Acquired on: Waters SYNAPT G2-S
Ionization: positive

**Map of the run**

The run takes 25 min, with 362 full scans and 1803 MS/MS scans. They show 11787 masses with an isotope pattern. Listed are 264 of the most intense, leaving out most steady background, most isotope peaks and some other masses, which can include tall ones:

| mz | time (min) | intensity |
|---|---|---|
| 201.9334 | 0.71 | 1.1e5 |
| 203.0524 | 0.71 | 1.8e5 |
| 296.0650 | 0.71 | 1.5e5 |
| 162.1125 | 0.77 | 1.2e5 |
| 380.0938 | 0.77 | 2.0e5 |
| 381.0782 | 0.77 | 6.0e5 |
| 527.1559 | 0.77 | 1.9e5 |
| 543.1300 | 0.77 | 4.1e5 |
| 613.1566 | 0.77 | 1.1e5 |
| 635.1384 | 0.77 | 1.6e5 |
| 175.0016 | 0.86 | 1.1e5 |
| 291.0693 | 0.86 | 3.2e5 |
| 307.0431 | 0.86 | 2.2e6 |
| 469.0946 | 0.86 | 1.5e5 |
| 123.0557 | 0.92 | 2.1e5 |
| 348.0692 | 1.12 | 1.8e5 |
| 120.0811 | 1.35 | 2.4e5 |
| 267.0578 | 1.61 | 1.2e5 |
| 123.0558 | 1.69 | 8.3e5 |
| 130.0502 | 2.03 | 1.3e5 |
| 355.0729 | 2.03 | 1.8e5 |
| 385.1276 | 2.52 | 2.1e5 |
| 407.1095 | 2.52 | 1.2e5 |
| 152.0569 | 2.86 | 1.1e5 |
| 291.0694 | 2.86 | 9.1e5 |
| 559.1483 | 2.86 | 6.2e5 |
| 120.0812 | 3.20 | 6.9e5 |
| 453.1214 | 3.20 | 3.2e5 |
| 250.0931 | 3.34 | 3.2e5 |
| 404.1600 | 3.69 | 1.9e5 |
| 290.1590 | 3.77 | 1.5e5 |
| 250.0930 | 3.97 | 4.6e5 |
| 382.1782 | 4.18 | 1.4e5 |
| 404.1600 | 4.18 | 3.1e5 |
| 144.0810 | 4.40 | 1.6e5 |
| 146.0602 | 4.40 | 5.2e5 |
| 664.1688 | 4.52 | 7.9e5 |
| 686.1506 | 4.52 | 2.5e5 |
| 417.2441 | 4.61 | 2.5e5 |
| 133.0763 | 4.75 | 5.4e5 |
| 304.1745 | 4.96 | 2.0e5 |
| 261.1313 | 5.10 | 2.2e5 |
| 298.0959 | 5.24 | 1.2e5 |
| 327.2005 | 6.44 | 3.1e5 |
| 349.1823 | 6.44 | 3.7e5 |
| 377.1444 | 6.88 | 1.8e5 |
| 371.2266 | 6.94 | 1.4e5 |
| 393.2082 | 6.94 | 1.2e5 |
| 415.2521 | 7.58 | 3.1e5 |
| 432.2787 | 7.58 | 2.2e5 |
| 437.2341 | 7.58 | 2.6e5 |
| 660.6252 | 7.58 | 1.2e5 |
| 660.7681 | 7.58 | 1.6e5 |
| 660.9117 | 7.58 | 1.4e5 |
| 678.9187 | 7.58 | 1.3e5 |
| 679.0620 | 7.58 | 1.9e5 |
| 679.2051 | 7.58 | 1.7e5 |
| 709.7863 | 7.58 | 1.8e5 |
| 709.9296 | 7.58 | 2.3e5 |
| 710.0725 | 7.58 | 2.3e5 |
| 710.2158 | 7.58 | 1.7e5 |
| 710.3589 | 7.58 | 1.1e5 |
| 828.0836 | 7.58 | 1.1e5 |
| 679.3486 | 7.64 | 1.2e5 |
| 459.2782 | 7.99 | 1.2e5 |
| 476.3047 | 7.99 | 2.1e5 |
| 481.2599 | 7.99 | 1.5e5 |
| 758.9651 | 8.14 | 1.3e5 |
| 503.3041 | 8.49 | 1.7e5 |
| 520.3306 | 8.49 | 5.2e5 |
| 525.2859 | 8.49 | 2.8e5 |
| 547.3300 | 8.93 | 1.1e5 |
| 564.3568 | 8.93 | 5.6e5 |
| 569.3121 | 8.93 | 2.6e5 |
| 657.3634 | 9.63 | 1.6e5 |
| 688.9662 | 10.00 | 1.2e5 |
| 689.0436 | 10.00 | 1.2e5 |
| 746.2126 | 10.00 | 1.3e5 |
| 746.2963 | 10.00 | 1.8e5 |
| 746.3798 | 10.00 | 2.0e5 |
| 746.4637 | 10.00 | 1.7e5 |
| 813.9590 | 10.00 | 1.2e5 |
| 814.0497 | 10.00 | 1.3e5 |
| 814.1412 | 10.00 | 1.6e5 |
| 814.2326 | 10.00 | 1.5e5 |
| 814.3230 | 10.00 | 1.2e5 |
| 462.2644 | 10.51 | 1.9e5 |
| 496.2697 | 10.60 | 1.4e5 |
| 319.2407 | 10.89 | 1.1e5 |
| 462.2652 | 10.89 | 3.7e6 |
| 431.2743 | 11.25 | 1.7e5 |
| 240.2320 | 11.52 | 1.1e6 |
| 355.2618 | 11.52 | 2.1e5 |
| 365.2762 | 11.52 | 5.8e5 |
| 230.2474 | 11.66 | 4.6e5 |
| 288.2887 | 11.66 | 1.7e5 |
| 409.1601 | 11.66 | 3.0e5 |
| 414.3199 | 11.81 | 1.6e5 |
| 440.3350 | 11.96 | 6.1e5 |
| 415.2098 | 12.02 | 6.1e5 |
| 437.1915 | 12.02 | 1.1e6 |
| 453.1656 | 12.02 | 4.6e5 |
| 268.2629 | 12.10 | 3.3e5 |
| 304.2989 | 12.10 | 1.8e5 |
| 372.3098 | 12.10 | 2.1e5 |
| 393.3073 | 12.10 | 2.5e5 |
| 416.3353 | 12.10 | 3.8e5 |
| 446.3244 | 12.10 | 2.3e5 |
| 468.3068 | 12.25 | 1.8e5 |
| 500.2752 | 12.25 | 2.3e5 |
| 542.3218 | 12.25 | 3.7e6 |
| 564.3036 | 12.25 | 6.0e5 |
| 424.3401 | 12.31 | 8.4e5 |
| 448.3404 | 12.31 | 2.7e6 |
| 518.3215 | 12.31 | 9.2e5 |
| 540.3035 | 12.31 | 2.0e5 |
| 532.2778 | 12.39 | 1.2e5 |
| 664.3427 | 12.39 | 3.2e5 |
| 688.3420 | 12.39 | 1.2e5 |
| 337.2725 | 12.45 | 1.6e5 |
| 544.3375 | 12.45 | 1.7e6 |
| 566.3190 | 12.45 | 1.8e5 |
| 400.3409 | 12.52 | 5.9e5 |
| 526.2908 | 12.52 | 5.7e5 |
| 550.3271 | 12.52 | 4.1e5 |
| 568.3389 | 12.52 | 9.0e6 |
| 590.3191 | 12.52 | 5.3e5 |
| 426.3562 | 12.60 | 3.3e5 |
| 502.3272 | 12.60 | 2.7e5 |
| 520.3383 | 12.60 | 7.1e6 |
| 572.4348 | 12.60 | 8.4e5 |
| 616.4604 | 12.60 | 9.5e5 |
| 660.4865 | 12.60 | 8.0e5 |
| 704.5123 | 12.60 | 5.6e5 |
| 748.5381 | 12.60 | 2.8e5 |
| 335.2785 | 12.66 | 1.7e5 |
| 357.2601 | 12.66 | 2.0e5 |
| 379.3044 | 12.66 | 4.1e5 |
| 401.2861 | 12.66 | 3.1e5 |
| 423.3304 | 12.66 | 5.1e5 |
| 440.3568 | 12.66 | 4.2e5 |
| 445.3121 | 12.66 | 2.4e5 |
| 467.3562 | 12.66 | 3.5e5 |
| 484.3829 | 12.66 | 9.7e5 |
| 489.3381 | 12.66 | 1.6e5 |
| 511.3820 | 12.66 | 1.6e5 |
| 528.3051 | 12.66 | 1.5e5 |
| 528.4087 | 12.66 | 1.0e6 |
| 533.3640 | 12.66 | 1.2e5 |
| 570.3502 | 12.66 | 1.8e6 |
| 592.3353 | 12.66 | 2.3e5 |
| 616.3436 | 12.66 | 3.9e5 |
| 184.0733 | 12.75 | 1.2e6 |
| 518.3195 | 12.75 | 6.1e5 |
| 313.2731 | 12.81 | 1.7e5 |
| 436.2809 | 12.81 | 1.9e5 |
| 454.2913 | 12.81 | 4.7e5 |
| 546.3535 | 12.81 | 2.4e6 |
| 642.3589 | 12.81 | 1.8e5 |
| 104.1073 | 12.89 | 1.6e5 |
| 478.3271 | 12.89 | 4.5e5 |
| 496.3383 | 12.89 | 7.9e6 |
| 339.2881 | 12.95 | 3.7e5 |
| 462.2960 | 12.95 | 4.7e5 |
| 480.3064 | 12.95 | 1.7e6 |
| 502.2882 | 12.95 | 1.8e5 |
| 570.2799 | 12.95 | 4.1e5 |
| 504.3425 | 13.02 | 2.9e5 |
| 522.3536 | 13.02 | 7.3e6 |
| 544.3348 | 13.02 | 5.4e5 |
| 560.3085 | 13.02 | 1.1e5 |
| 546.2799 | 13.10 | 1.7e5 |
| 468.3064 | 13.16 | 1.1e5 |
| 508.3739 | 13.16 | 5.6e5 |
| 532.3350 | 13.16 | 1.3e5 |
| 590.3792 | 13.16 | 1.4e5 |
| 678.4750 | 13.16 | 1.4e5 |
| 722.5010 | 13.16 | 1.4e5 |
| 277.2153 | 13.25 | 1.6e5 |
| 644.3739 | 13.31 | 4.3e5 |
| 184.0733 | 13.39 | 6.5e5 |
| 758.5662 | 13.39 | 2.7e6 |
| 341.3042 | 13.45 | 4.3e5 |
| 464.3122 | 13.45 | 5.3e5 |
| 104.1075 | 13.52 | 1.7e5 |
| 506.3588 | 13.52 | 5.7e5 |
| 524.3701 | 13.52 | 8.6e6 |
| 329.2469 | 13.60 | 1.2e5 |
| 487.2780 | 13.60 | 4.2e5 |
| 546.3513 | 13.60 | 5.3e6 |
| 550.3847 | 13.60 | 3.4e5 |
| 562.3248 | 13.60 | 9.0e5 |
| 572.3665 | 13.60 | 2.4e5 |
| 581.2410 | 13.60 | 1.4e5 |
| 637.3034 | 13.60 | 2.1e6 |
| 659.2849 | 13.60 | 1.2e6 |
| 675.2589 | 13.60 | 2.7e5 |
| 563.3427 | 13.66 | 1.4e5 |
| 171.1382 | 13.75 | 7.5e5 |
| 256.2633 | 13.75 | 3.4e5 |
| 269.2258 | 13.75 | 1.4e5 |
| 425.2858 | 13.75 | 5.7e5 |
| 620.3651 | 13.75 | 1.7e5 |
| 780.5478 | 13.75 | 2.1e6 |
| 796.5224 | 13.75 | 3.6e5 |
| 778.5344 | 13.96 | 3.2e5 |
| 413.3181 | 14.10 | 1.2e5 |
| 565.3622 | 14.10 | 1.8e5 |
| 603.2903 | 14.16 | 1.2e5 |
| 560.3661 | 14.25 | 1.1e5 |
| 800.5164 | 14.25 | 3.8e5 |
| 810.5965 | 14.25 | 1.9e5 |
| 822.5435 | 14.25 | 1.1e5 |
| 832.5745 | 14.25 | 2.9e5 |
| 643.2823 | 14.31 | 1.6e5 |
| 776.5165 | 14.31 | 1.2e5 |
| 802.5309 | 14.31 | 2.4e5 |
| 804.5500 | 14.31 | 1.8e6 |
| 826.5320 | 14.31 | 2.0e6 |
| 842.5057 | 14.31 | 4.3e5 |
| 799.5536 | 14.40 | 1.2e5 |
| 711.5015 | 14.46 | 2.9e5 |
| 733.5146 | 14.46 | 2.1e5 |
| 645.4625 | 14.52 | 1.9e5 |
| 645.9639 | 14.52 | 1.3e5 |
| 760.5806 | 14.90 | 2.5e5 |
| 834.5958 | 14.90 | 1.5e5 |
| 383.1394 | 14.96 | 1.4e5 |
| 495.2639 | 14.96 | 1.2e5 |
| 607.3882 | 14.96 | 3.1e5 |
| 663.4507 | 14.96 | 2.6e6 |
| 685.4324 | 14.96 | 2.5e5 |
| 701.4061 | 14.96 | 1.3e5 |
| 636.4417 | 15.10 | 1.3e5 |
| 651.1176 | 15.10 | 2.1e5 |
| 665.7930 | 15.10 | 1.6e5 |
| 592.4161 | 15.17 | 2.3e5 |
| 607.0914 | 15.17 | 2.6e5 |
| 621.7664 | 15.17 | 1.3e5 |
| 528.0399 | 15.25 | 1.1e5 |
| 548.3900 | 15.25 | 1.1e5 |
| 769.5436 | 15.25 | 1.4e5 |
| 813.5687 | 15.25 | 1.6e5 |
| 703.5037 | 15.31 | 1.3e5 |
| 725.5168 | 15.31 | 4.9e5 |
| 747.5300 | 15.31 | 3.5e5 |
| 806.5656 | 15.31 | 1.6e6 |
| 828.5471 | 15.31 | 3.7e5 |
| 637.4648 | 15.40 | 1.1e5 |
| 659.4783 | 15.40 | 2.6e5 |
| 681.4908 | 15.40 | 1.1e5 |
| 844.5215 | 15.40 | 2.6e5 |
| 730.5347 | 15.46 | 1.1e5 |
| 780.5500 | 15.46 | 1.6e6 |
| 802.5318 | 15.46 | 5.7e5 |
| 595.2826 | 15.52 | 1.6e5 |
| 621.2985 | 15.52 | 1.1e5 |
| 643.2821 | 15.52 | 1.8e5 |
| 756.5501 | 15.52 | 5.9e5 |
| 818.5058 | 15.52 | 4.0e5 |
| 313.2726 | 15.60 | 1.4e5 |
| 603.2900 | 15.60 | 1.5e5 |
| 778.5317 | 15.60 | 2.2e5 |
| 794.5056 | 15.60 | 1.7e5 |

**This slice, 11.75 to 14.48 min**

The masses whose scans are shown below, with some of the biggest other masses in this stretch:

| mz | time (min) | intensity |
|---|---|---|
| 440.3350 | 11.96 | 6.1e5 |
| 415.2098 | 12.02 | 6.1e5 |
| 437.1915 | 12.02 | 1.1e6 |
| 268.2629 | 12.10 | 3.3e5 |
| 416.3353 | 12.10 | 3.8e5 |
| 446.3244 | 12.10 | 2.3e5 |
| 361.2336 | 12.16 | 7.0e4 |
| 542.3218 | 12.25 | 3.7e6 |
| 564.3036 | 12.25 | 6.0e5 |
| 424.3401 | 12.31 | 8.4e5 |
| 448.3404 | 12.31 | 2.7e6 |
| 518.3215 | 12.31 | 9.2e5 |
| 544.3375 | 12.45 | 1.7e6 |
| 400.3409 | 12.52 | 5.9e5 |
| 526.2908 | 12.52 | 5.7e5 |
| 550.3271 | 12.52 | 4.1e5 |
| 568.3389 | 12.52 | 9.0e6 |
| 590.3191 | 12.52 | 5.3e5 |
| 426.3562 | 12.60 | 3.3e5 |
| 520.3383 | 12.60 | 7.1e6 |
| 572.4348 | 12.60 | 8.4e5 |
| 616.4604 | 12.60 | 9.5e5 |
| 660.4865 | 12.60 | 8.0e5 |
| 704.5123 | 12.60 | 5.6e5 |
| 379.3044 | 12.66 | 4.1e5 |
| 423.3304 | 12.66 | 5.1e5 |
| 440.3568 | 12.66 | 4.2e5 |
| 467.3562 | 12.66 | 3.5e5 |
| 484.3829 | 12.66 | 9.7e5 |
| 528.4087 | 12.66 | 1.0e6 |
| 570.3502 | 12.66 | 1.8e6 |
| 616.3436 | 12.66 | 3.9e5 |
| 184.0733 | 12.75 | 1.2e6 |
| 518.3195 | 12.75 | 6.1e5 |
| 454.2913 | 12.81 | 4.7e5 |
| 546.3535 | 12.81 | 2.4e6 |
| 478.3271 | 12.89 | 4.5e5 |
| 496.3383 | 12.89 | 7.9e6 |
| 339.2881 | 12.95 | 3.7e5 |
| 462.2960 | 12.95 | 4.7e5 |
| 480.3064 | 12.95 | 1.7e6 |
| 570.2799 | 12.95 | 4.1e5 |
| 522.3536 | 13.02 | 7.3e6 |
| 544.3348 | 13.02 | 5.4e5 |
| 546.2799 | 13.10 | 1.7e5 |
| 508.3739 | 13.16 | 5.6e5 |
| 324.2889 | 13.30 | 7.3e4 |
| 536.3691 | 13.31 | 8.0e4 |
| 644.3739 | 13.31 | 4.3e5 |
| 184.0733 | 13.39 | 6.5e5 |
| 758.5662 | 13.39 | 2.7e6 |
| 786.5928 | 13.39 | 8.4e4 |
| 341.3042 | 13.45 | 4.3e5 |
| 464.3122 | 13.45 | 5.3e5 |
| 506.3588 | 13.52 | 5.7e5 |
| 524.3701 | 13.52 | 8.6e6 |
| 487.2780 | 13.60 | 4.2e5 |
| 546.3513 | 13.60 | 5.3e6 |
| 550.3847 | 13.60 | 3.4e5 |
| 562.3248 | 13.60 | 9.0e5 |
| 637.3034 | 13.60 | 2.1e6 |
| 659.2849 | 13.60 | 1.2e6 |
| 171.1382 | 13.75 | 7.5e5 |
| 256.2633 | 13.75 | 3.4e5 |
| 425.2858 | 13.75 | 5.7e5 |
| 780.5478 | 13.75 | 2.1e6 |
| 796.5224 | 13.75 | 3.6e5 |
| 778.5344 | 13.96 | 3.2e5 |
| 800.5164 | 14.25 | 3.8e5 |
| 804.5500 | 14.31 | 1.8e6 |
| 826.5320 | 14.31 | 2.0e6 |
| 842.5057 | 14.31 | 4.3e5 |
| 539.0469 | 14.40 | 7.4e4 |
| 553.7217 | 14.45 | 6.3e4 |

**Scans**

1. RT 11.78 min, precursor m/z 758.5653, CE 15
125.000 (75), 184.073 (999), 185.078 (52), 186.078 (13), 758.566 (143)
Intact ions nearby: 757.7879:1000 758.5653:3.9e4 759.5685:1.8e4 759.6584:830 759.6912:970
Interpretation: Lipid PC 34:2 (C42H80NO8P, [M+H]+); chains and positions are not fixed.
Peak formulas, by exact mass: 758.566 C42H81NO8P+ precursor; 184.073 C5H15NO4P+; 125.000 C2H6O4P+

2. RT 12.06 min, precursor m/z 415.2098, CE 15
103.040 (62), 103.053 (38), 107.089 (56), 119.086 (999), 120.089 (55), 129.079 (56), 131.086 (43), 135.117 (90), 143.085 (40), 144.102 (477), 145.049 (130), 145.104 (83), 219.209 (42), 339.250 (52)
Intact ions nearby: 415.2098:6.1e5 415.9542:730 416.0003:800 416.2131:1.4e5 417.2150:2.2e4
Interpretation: Composition C24H31O6+; not identified further.
Peak formulas, by exact mass: 145.049 C6H9O4+; 143.085 C11H11+; 135.117 C10H15+; 131.086 C10H11+; 119.086 C9H11+; 103.040 C4H7O3+

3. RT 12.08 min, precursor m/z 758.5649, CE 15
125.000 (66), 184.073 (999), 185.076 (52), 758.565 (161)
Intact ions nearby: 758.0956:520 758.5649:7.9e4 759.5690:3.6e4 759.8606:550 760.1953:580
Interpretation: Lipid PC 34:2 (C42H80NO8P, [M+H]+); chains and positions are not fixed.
Peak formulas, by exact mass: 758.565 C42H81NO8P+ precursor; 184.073 C5H15NO4P+; 125.000 C2H6O4P+

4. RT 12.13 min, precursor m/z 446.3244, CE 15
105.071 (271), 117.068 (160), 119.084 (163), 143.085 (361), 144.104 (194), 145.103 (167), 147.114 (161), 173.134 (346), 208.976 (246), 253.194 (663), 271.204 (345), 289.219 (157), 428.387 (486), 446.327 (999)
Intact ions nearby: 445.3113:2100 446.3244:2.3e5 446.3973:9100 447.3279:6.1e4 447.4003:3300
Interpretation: Not annotated.

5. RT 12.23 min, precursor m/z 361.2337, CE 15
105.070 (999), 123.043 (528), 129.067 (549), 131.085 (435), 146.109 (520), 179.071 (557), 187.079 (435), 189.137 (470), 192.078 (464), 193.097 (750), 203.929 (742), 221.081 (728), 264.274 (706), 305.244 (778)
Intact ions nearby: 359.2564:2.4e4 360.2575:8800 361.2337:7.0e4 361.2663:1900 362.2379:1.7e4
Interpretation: Fragments with one fitting formula: 105.070 C8H9+.

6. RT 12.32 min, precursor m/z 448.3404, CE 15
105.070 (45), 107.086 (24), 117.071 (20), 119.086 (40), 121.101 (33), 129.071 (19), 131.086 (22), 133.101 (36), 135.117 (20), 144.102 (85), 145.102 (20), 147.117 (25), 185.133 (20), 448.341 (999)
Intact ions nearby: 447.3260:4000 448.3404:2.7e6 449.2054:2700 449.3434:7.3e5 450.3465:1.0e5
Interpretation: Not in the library, but it fragments like FA 20:4 amide of gamma-aminobutyric acid offset by +58.0419 = +C3H6O. So [M+H]+ of C27H45NO4. The scaffold is a hypothesis.
Peak formulas, by exact mass: 448.341 C27H46NO4+ precursor; 185.133 C14H17+; 147.117 C11H15+; 145.102 C11H13+; 144.102 C7H14NO2+; 135.117 C10H15+; 133.101 C10H13+; 131.086 C10H11+; 129.071 C10H9+; 121.101 C9H13+; 119.086 C9H11+; 117.071 C9H9+; 107.086 C8H11+; 105.070 C8H9+

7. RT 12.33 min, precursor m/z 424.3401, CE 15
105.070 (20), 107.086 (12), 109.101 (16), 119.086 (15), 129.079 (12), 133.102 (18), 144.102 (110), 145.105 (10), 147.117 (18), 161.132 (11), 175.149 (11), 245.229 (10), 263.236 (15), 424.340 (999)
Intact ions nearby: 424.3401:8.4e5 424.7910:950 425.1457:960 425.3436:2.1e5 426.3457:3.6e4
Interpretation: Composition C25H46NO4+; not identified further.
Peak formulas, by exact mass: 424.340 C25H46NO4+ precursor; 263.236 C18H31O+; 245.229 C18H29+; 175.149 C13H19+; 161.132 C12H17+; 147.117 C11H15+; 144.102 C7H14NO2+; 133.102 C10H13+; 119.086 C9H11+; 109.101 C8H13+; 107.086 C8H11+; 105.070 C8H9+

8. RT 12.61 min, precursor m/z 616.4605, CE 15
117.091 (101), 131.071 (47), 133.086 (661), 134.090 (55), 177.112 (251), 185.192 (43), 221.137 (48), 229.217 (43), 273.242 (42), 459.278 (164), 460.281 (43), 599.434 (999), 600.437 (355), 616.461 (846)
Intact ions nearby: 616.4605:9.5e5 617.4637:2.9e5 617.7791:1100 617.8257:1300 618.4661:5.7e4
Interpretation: Composition C30H66NO11+; not identified further.
Peak formulas, by exact mass: 616.461 C30H66NO11+ precursor; 599.434 C30H63O11+; 459.278 C20H43O11+; 273.242 C16H33O3+; 229.217 C14H29O2+; 221.137 C10H21O5+; 185.192 C12H25O+; 177.112 C8H17O4+; 133.086 C6H13O3+; 131.071 C6H11O3+; 117.091 C6H13O2+

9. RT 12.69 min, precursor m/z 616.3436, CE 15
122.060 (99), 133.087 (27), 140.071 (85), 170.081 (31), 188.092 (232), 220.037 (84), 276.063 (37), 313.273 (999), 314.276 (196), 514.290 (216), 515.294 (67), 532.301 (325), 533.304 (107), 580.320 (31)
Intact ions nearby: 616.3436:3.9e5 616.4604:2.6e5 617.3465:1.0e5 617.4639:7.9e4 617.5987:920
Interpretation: Likely formula C27H54NO12P ([M+H]+, ion C27H55NO12P+). Class: Glycerophospholipids.
Candidates for C27H54NO12P [M+H]+, with the chance of each: CCCCCCCCCCCCCCCC(=O)OCC(O)COP(=O)(O)OCCNCC1(O)OCC(O)C(O)C1O 0.41; CCCCCCCCCCCCCCCC(=O)OC(CO)COP(=O)(O)OCCNCC1(O)OCC(O)C(O)C1O 0.13; none of these 0.46
Peak formulas, by exact mass: 313.273 C19H37O3+; 220.037 C7H11NO5P+; 188.092 C8H14NO4+; 140.071 C7H10NO2+; 122.060 C7H8NO+

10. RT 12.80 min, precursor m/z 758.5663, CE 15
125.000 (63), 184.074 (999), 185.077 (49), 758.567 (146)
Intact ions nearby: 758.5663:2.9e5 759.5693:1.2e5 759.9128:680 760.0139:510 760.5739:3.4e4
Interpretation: Lipid PC 34:2 (C42H80NO8P, [M+H]+); chains and positions are not fixed.
Peak formulas, by exact mass: 758.567 C42H81NO8P+ precursor; 184.074 C5H15NO4P+; 125.000 C2H6O4P+

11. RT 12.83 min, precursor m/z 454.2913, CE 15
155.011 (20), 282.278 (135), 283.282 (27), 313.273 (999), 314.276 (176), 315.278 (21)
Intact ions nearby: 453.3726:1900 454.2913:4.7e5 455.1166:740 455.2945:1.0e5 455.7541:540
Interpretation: Lipid: LPE 16:0 (C21H44NO7P, [M+H]+).
Peak formulas, by exact mass: 313.273 C19H37O3+; 282.278 C18H36NO+

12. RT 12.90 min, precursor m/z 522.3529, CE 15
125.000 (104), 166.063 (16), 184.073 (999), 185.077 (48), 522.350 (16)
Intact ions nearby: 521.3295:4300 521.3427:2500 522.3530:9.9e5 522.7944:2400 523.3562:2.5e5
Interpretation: Composition C26H53NO7P+; not identified further.
Peak formulas, by exact mass: 522.350 C26H53NO7P+ precursor; 184.073 C5H15NO4P+; 125.000 C2H6O4P+

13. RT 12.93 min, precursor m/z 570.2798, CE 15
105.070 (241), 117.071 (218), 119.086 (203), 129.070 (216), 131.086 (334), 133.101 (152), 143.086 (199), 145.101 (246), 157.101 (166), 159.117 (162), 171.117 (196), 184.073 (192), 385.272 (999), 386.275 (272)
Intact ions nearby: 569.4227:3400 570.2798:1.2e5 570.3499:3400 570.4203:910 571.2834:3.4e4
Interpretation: Level 3: C28H44NO9P | [M+H]+ | LPS 22:6 or isomer. The chain is known only by its carbons and double bonds.
Peak formulas, by exact mass: 171.117 C13H15+; 159.117 C12H15+; 157.101 C12H13+; 145.101 C11H13+; 143.086 C11H11+; 133.101 C10H13+; 131.086 C10H11+; 129.070 C10H9+; 119.086 C9H11+; 117.071 C9H9+; 105.070 C8H9+

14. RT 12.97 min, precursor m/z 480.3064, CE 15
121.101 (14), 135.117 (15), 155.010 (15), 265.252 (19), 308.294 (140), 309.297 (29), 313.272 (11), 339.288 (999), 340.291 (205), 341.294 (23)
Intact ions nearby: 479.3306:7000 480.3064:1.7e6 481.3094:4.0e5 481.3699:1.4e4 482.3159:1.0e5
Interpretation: LPE 18:1, C23H46NO7P, [M+H]+; lysophosphatidylethanolamine by its class-specific fragments. The chain is known only by its carbons and double bonds.
Peak formulas, by exact mass: 339.288 C21H39O3+; 308.294 C20H38NO+

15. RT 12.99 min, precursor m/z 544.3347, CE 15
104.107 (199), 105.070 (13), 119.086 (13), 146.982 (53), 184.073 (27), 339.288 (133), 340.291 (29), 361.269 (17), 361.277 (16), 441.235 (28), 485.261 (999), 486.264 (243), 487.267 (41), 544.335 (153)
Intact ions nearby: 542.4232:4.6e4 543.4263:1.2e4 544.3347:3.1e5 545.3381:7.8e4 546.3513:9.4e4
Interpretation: Appears at about the same time as scan 12, and the two masses fit one molecule, C26H52NO7P, as [M+H]+ there and [M+Na]+ here. The ion is then C26H52NNaO7P+.
Peak formulas, by exact mass: 544.335 C26H52NNaO7P+ precursor; 485.261 C23H43NaO7P+; 146.982 C2H5NaO4P+; 104.107 C5H14NO+

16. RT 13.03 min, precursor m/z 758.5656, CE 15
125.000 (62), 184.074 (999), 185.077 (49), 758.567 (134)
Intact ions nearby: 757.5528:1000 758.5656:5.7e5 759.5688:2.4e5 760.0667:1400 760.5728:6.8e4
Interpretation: Lipid PC 34:2 (C42H80NO8P, [M+H]+); chains and positions are not fixed.
Peak formulas, by exact mass: 758.567 C42H81NO8P+ precursor; 184.074 C5H15NO4P+; 125.000 C2H6O4P+

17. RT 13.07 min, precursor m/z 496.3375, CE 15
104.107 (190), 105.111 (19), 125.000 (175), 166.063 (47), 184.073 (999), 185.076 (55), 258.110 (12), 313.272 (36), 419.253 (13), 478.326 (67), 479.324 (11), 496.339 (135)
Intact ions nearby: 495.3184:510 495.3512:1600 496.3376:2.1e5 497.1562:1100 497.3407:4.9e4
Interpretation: Level 3: LPC 16:0 | C24H50NO7P | [M+H]+.
Peak formulas, by exact mass: 496.339 C24H51NO7P+ precursor; 478.326 C24H49NO6P+; 184.073 C5H15NO4P+; 166.063 C5H13NO3P+; 125.000 C2H6O4P+; 104.107 C5H14NO+

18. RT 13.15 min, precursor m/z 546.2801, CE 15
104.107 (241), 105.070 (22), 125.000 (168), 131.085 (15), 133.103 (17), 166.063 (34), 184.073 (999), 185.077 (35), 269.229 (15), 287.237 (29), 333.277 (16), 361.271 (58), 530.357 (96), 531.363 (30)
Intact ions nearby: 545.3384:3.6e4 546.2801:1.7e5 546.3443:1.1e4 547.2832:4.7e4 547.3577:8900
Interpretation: Likely formula C26H44NO9P ([M+H]+, ion C26H45NO9P+).
Peak formulas, by exact mass: 361.271 C23H37O3+; 184.073 C5H15NO4P+; 125.000 C2H6O4P+; 104.107 C5H14NO+

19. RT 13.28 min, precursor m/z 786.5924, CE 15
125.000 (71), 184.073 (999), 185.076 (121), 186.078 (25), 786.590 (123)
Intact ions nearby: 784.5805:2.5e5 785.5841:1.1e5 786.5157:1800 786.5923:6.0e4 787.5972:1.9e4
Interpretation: Composition C44H85NO8P+; not identified further.
Peak formulas, by exact mass: 184.073 C5H15NO4P+; 125.000 C2H6O4P+

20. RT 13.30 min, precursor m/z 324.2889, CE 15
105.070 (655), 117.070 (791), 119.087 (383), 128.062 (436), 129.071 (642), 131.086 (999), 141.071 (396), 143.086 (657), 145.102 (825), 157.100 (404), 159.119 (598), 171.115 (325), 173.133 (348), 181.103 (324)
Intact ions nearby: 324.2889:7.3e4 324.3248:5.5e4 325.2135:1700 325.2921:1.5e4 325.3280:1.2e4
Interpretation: Candidate ion formulas, none certain: C20H38NO2+, score 0.55. Top candidate: [M+H]+ of C20H37NO2. Assuming C20H38NO2+: assigned product ions: 173.133 C13H17+, 157.100 C12H13+, 145.102 C11H13+, 143.086 C11H11+, 131.086 C10H11+, 129.071 C10H9+, 119.087 C9H11+, 117.070 C9H9+, 105.070 C8H9+.

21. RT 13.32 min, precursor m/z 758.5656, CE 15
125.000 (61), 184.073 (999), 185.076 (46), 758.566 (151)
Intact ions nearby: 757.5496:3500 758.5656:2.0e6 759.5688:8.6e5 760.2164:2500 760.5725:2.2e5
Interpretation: Lipid PC 34:2 (C42H80NO8P, [M+H]+); chains and positions are not fixed.
Peak formulas, by exact mass: 758.566 C42H81NO8P+ precursor; 184.073 C5H15NO4P+; 125.000 C2H6O4P+

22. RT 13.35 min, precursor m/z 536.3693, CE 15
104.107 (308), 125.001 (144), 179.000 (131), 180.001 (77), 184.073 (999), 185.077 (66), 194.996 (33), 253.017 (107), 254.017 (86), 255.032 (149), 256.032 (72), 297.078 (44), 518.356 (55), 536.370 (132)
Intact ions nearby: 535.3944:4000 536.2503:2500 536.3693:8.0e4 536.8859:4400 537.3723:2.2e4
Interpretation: Fragments are those of a lysophosphatidylcholine. Mass fits LPC 19:1, C27H54NO7P, as [M+H]+. The chain is known only by its carbons and double bonds.
Peak formulas, by exact mass: 536.370 C27H55NO7P+ precursor; 184.073 C5H15NO4P+; 125.001 C2H6O4P+; 104.107 C5H14NO+

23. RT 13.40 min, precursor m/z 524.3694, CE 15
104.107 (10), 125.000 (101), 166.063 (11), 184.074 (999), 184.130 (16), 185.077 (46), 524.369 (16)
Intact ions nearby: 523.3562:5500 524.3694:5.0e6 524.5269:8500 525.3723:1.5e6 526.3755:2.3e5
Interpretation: Composition C26H55NO7P+; not identified further.
Peak formulas, by exact mass: 524.369 C26H55NO7P+ precursor; 184.074 C5H15NO4P+; 125.000 C2H6O4P+

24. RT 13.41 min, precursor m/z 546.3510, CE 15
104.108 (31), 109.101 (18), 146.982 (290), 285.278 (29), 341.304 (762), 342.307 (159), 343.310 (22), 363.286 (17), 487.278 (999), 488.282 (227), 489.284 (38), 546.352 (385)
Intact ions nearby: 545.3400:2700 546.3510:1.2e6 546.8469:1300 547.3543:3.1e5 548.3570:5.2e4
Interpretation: Lipid LPC 18:0 (C26H54NO7P, [M+Na]+); chains and positions are not fixed.
Peak formulas, by exact mass: 546.352 C26H54NNaO7P+ precursor; 487.278 C23H45NaO7P+; 341.304 C21H41O3+; 146.982 C2H5NaO4P+

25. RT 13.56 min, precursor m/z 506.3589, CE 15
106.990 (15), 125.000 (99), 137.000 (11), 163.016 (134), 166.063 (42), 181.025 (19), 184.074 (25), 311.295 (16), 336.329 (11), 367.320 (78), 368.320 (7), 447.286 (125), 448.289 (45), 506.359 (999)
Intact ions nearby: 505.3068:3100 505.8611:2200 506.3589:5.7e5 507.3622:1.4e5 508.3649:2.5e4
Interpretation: Level 3: C26H52NO6P | [M+H]+ | LPC O-18:2 or isomer. The chain is known only by its carbons and double bonds.
Peak formulas, by exact mass: 506.359 C26H53NO6P+ precursor; 447.286 C23H44O6P+; 184.074 C5H15NO4P+; 163.016 C5H8O4P+; 125.000 C2H6O4P+

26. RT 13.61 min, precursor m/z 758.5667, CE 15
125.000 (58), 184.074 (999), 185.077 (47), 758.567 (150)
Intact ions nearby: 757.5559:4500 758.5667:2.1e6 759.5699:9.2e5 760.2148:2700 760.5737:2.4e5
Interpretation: Lipid PC 34:2 (C42H80NO8P, [M+H]+); chains and positions are not fixed.
Peak formulas, by exact mass: 758.567 C42H81NO8P+ precursor; 184.074 C5H15NO4P+; 125.000 C2H6O4P+

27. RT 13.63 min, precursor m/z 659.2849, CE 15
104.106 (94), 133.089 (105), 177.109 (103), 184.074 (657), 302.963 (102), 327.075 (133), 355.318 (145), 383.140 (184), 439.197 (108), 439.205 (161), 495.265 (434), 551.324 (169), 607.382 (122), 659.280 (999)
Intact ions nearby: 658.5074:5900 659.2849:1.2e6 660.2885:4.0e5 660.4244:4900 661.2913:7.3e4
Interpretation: Fragments with one fitting formula: 104.106 C5H14NO+.

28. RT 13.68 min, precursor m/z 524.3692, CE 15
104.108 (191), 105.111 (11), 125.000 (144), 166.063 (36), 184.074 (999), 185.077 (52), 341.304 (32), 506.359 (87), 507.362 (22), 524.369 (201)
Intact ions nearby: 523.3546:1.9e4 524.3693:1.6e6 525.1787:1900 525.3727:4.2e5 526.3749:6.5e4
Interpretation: This mass peaks at the same time as that of scan 24, and together they fit one molecule, C26H54NO7P, as [M+Na]+ there and [M+H]+ here. LPC 18:0, C26H54NO7P, [M+H]+; lysophosphatidylcholine by its class-specific fragments. The spectrum gives chain length, not branching or attachment site.
Peak formulas, by exact mass: 524.369 C26H55NO7P+ precursor; 506.359 C26H53NO6P+; 184.074 C5H15NO4P+; 125.000 C2H6O4P+; 104.108 C5H14NO+

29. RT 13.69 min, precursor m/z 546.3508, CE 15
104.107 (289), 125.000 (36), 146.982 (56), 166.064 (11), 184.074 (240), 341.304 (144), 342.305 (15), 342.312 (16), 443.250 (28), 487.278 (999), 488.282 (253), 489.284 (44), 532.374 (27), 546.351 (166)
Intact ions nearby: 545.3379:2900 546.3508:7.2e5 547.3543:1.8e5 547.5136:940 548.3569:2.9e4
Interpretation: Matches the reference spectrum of LPC 18:0: C26H54NO7P, ion [M+Na]+.
Peak formulas, by exact mass: 546.351 C26H54NNaO7P+ precursor; 487.278 C23H45NaO7P+; 341.304 C21H41O3+; 146.982 C2H5NaO4P+; 104.107 C5H14NO+

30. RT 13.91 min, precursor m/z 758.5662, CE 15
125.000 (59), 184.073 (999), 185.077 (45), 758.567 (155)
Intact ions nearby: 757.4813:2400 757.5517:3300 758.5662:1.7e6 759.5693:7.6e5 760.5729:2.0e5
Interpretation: Lipid PC 34:2 (C42H80NO8P, [M+H]+); chains and positions are not fixed.
Peak formulas, by exact mass: 758.567 C42H81NO8P+ precursor; 184.073 C5H15NO4P+; 125.000 C2H6O4P+

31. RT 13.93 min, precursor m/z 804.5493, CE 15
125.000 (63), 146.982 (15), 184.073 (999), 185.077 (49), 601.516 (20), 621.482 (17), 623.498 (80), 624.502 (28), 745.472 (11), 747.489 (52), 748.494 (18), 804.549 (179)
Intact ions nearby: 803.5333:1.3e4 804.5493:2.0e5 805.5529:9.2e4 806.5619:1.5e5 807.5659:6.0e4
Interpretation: Level 3: PC 38:7 | C46H78NO8P | [M+H]+. Sum composition; the individual chains are not resolved.
Peak formulas, by exact mass: 804.549 C46H79NO8P+ precursor; 184.073 C5H15NO4P+; 125.000 C2H6O4P+

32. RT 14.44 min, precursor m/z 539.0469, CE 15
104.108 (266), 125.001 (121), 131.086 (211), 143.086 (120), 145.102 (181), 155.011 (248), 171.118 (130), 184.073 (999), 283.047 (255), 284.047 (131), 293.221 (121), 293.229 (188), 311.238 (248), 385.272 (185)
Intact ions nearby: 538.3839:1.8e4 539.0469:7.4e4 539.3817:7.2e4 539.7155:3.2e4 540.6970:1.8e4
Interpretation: Fragments with one fitting formula: 171.118 C13H15+, 145.102 C11H13+, 143.086 C11H11+, 131.086 C10H11+, 104.108 C5H14NO+. The spectrum may be mixed.

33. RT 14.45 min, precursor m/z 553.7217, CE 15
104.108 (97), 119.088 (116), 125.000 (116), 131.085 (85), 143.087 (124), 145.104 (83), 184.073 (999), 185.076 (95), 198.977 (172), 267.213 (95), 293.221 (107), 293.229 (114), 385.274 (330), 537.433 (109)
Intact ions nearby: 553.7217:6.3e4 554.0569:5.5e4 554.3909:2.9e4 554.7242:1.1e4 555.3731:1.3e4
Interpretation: Fragments with one fitting formula: 143.087 C11H11+, 104.108 C5H14NO+. The spectrum may be mixed.

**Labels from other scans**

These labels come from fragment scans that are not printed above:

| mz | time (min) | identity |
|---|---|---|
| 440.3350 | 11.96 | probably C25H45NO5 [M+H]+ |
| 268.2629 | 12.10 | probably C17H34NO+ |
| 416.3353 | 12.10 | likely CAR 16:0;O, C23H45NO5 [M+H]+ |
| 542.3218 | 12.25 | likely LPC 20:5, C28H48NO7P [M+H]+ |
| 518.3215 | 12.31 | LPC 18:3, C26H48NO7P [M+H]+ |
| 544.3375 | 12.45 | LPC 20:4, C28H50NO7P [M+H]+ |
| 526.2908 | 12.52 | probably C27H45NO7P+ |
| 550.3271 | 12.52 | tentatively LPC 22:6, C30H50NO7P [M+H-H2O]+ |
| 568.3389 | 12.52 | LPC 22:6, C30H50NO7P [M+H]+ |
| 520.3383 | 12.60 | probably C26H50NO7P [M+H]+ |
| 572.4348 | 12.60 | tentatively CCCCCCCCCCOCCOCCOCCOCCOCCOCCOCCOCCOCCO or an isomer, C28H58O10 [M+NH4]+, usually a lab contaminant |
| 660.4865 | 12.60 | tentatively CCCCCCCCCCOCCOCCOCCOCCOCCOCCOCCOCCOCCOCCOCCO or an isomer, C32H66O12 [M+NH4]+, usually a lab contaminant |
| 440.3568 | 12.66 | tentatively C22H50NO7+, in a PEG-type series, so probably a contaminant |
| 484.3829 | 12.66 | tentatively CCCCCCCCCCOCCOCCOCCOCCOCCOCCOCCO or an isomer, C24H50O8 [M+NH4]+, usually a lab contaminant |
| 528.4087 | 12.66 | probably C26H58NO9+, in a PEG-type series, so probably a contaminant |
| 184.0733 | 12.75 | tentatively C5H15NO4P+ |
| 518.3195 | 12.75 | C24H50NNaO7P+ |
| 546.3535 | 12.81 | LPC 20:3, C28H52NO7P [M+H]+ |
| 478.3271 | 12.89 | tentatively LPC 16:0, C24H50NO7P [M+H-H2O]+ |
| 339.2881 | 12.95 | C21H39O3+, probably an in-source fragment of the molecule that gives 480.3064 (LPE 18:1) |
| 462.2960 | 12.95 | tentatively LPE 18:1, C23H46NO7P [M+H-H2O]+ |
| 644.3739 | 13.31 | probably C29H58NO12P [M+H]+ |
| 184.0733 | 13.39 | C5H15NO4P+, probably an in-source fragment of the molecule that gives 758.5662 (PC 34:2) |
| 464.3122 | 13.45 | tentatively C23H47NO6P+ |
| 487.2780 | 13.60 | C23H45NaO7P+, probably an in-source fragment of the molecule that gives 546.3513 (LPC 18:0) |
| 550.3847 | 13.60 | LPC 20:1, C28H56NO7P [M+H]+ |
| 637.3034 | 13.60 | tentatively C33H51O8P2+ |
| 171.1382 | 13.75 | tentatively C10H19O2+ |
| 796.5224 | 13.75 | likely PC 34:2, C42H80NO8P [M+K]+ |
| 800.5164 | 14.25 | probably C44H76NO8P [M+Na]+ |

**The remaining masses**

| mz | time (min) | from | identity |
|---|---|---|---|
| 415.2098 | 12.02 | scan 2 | C24H31O6+ |
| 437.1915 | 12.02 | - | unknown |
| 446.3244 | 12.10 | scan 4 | unknown |
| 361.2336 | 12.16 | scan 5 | unknown |
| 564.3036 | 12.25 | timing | probably [M+Na]+ of the molecule that gives 542.3218 (likely LPC 20:5) |
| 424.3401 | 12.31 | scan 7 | C25H46NO4+ |
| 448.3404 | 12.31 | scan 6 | probably C27H45NO4 [M+H]+ |
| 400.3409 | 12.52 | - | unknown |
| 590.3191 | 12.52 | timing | probably [M+Na]+ of the molecule that gives 568.3389 (LPC 22:6) |
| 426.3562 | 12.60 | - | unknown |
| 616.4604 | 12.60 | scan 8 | C30H66NO11+, in a PEG-type series, so probably a contaminant |
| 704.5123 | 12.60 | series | probably a PEG-type polymer or detergent, in a series with steps of C2H4O |
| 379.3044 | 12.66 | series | probably a PEG-type polymer or detergent, in a series with steps of C2H4O |
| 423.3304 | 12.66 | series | probably a PEG-type polymer or detergent, in a series with steps of C2H4O |
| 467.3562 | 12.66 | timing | probably [M+H]+ of the molecule that gives 484.3829 (tentatively CCCCCCCCCCOCCOCCOCCOCCOCCOCCOCCO or an isomer), usually a lab contaminant |
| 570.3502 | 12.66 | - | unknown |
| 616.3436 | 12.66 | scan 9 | probably C27H54NO12P [M+H]+ |
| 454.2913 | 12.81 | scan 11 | LPE 16:0, C21H44NO7P [M+H]+ |
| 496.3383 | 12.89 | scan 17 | LPC 16:0, C24H50NO7P [M+H]+ |
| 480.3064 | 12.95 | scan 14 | LPE 18:1, C23H46NO7P [M+H]+ |
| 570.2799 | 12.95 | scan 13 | tentatively LPS 22:6 or an isomer, C28H44NO9P [M+H]+ |
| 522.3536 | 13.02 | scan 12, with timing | probably [M+H]+ of the molecule that gives 544.3348 (C26H52NO7P) |
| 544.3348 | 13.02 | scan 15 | probably C26H52NO7P [M+Na]+ |
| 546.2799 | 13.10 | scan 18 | probably C26H44NO9P [M+H]+ |
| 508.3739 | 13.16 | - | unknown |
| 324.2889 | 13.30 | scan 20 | unknown |
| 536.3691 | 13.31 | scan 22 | LPC 19:1, C27H54NO7P [M+H]+ |
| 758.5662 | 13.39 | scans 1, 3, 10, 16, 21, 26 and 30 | PC 34:2, C42H80NO8P [M+H]+ |
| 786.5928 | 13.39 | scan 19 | C44H85NO8P+ |
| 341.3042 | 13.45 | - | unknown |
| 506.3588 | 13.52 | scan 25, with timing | tentatively LPC O-18:2 or an isomer, C26H52NO6P [M+H]+, though it may just be [M+H-H2O]+ of the molecule that gives 524.3701 (LPC 18:0) |
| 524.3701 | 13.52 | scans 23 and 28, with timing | probably [M+H]+ of the molecule that gives 546.3513 (LPC 18:0) |
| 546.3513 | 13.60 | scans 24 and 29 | LPC 18:0, C26H54NO7P [M+Na]+ |
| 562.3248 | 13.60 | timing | probably [M+K]+ of the molecule that gives 546.3513 (LPC 18:0) |
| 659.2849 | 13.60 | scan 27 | unknown |
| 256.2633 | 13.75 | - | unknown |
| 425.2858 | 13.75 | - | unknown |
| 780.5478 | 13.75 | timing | probably [M+Na]+ of the molecule that gives 796.5224 (likely PC 34:2) |
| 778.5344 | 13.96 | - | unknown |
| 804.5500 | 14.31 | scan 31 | PC 38:7, C46H78NO8P [M+H]+ |
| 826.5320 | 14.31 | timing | probably [M+Na]+ of the molecule that gives 804.5500 (PC 38:7) |
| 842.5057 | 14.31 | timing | probably [M+K]+ of the molecule that gives 804.5500 (PC 38:7) |
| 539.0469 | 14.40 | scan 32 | unknown |
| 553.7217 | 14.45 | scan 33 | unknown |

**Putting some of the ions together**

- At 12.25 min, 2 masses probably come from one molecule, likely LPC 20:5 (C28H48NO7P): 542.3218 [M+H]+ and 564.3036 [M+Na]+.
- At 12.52 min, 2 masses probably come from one molecule, LPC 22:6 (C30H50NO7P): 568.3389 [M+H]+ and 590.3191 [M+Na]+.
- At 12.66 min, 2 masses probably come from one molecule, tentatively CCCCCCCCCCOCCOCCOCCOCCOCCOCCOCCO or an isomer (C24H50O8), usually a lab contaminant: 484.3829 [M+NH4]+ and 467.3562 [M+H]+.
- At 12.95 min, 2 masses probably come from one molecule, LPE 18:1 (C23H46NO7P): 480.3064 [M+H]+ and 339.2881 fragment.
- At 13.02 min, 2 masses probably come from one molecule, C26H52NO7P: 544.3348 [M+Na]+ and 522.3536 [M+H]+.
- At 13.39 min, 2 masses probably come from one molecule, PC 34:2 (C42H80NO8P): 758.5662 [M+H]+ and 184.0733 fragment.
- At 13.60 min, 4 masses probably come from one molecule, LPC 18:0 (C26H54NO7P): 546.3513 [M+Na]+, 524.3701 [M+H]+, 562.3248 [M+K]+ and 487.2780 fragment.
- At 13.75 min, 2 masses probably come from one molecule, likely PC 34:2 (C42H80NO8P): 796.5224 [M+K]+ and 780.5478 [M+Na]+.
- At 14.31 min, 3 masses probably come from one molecule, PC 38:7 (C46H78NO8P): 804.5500 [M+H]+, 826.5320 [M+Na]+ and 842.5057 [M+K]+.